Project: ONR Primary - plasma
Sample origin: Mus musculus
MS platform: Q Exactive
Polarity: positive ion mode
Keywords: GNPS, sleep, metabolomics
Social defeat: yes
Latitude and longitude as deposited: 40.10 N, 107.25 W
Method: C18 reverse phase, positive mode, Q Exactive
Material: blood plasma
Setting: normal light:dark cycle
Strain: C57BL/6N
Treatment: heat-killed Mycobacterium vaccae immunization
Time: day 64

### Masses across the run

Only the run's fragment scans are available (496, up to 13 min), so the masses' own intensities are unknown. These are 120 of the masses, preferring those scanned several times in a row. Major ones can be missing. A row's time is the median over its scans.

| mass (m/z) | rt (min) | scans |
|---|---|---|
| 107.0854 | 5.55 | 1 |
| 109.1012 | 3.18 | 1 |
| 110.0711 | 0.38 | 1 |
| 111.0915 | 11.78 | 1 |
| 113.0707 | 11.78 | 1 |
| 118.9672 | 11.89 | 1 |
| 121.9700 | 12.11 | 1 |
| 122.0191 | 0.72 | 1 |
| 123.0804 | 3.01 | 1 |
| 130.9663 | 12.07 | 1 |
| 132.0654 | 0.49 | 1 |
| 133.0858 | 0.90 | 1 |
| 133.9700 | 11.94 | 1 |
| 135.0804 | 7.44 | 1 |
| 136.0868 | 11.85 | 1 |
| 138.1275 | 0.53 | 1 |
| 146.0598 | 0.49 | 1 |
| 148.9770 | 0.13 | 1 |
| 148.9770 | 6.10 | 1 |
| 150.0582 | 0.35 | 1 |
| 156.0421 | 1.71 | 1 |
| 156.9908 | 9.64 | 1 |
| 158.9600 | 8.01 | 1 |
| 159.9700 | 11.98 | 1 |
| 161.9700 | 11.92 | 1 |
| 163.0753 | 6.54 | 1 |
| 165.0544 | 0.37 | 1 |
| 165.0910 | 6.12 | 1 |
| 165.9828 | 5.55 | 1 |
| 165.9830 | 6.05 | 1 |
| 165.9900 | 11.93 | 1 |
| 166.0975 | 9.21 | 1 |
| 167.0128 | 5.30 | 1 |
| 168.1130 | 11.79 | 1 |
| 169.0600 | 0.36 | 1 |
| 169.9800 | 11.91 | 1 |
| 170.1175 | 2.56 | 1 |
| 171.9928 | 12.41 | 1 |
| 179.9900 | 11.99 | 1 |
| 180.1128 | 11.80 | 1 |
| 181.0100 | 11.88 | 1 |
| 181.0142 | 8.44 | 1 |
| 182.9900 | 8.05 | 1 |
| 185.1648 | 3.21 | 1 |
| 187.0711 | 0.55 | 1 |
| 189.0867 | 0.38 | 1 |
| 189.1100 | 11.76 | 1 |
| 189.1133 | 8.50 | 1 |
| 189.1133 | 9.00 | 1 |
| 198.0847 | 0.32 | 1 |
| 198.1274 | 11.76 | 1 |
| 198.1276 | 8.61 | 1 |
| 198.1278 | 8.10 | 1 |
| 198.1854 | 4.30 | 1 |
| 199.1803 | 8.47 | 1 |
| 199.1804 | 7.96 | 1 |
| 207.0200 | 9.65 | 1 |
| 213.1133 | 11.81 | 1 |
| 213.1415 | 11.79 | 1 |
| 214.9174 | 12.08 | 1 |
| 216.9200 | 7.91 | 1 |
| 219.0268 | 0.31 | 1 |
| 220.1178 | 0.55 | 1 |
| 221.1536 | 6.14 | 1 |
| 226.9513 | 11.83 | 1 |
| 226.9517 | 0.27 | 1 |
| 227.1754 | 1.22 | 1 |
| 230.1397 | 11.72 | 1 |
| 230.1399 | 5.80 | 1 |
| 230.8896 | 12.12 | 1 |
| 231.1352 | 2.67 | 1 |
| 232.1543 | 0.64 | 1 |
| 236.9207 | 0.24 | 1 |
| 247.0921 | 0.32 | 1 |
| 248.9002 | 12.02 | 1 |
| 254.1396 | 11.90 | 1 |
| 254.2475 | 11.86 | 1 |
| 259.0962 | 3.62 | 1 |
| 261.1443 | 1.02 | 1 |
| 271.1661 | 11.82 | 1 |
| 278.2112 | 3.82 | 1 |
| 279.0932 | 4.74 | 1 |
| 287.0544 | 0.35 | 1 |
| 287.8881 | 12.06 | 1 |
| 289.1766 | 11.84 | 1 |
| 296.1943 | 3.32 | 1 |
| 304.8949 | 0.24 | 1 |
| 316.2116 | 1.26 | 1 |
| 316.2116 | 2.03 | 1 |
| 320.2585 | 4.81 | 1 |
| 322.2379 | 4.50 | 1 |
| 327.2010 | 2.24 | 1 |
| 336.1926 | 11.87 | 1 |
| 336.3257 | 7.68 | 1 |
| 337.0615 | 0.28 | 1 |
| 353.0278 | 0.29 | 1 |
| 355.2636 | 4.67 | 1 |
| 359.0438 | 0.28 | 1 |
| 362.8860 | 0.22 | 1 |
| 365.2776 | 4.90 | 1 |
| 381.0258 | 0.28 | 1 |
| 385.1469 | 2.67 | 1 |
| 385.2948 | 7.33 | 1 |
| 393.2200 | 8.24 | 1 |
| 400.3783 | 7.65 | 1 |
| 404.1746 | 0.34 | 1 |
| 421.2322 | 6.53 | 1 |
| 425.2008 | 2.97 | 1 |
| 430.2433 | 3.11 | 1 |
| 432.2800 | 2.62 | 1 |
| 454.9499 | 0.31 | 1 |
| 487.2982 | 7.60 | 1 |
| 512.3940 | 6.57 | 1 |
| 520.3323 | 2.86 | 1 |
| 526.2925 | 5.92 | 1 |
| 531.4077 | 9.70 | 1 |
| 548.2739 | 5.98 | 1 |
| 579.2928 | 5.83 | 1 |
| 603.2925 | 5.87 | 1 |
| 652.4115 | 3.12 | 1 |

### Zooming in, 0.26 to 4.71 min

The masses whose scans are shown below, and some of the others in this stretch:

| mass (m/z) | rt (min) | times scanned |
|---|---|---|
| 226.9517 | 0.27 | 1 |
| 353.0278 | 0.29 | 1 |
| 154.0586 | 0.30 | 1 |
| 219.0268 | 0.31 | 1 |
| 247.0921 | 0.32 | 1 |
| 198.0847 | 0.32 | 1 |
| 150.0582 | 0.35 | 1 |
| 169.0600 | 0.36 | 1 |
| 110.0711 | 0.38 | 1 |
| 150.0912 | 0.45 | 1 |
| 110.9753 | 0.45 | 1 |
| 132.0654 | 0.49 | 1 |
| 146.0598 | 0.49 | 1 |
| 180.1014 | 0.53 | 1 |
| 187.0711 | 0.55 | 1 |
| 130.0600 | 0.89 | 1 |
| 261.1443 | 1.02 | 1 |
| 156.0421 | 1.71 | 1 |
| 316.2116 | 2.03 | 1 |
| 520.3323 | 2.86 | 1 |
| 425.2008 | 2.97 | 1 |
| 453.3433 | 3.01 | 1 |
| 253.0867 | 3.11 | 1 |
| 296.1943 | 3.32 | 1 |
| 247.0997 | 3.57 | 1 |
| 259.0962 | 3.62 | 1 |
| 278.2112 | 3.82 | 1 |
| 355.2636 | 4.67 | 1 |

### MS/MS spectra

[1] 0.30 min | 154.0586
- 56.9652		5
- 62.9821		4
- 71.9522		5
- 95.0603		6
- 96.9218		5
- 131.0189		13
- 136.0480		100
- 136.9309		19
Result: Best ion formula, uncertain: C4H9N3NaO2+. This spectrum alone may not be enough to confirm it. (p = 0.82).
Peak formulas, by exact mass:
- 136.0480 C4H7N3NaO+ (H2O lost)
Ranked candidates for C4H9N3O2 [M+Na]+:
- Creatine, CN(CC(=O)O)C(=N)N 0.16
- 2-carbamimidamidopropanoic acid, CC(NC(=N)N)C(=O)O 0.04
- something else 0.80

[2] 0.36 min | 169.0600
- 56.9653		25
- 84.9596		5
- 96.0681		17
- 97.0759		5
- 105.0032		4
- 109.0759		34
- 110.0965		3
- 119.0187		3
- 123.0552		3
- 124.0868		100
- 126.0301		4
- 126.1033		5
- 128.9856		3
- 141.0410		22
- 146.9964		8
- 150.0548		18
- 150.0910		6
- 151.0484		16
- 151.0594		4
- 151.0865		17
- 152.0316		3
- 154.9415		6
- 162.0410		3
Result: Mass differences fit H2O to 151.0484. Small ions: 109.0759 C6H9N2+.

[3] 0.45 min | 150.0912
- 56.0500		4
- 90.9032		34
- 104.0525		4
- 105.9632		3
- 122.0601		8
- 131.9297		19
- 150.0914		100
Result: Mass differences fit C2H4 to 122.0601. Small ions: 122.0601 C7H8NO+.

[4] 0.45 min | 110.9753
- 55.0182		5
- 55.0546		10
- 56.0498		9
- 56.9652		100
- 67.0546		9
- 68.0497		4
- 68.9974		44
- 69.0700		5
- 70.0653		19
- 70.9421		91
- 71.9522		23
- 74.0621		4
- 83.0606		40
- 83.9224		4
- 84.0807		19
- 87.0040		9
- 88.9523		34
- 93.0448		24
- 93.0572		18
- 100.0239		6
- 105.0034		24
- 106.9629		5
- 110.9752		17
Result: Reads as inorganic or metal-containing ion. (p = 0.80)

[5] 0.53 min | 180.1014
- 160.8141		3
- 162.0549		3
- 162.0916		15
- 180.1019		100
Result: Likely formula C10H13NO2 ([M+H]+, ion C10H14NO2+). (p = 0.84).
Peak formulas, by exact mass:
- 162.0916 C10H12NO+ (H2O lost)
- 180.1019 C10H14NO2+ precursor

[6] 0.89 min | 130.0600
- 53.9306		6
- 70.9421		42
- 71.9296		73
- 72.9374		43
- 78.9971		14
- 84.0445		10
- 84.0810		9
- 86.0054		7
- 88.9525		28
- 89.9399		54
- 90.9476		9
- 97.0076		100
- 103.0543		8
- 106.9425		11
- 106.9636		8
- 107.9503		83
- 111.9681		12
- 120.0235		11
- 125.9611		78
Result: Small ions: 84.0445 C4H6NO+.

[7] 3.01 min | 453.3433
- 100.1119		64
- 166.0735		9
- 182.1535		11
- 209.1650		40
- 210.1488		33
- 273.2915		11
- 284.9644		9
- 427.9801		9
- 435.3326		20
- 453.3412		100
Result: Best ion formula, uncertain: C24H45N4O4+. (p = 0.76).
Peak formulas, by exact mass:
- 100.1119 C6H14N+
- 166.0735 C8H10N2O2+•
- 182.1535 C11H20NO+
- 209.1650 C12H21N2O+
- 210.1488 C12H20NO2+
- 435.3326 C24H43N4O3+ (H2O lost)
- 453.3412 C24H45N4O4+ precursor

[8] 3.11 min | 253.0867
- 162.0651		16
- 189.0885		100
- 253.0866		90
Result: Unknown.

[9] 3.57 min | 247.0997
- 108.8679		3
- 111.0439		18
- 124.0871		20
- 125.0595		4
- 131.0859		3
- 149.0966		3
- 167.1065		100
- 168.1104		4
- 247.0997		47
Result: Best ion formula, uncertain: C11H19O4S+. (p = 0.62).
Peak formulas, by exact mass:
- 111.0439 C6H7O2+
- 167.1065 C10H15O2+ (CH4O2S lost)
- 247.0997 C11H19O4S+ precursor

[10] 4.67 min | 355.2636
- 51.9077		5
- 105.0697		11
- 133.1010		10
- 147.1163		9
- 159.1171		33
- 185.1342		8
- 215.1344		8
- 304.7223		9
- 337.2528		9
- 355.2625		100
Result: Composition C24H35O2+; not identified further. (p = 0.94). Likely class: Steroids and steroid derivatives. A better scan would help confirm this.
Peak formulas, by exact mass:
- 105.0697 C8H9+
- 133.1010 C10H13+
- 147.1163 C11H15+
- 159.1171 C12H15+
- 337.2528 C24H33O+ (H2O lost)
- 355.2625 C24H35O2+ precursor
Ranked candidates:
- C=CC=C1CCC2C3CC=C4CC(OC(C)=O)CCC4(C)C3CCC12C as [M+H]+ 0.10
- C=C(C)C1=CCC2C3CC=C4CC(OC(C)=O)CCC4(C)C3CCC12C as [M+H]+ 0.03
- 3alpha,12beta-Dihydroxy-5beta-chol-9(11)-en-24-oic Acid, CC(CCC(=O)O)C1CCC2C3CCC4CC(O)CCC4(C)C3=CC(O)C12C as [M+H-2H2O]+ 0.03
- something else 0.84

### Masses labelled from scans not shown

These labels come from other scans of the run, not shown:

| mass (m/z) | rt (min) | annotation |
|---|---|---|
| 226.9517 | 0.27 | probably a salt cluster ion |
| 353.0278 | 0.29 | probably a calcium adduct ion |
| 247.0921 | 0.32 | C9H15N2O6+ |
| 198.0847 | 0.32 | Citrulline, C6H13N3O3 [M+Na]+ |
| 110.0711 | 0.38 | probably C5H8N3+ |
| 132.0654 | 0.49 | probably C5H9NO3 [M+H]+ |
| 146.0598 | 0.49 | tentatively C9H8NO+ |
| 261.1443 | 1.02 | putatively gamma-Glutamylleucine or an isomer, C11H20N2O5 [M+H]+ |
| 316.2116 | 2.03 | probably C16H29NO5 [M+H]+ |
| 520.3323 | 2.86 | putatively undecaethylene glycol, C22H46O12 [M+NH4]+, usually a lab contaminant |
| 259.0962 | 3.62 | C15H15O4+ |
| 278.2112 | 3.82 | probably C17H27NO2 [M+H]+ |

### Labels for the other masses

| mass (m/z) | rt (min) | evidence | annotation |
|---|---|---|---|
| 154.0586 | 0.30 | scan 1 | tentatively C4H9N3NaO2+ |
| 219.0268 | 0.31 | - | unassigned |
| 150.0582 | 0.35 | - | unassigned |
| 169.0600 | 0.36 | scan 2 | unassigned |
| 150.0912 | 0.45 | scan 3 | unassigned |
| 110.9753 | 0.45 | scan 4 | probably an inorganic or metal-containing ion |
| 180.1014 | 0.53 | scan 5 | probably C10H13NO2 [M+H]+ |
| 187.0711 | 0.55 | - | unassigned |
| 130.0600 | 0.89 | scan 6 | unassigned |
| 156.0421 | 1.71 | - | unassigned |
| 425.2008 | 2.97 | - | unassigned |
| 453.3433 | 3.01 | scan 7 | tentatively C24H45N4O4+ |
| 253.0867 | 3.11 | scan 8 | unassigned |
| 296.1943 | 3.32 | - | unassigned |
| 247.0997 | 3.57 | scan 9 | tentatively C11H19O4S+ |
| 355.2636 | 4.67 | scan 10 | probably C24H35O2+ |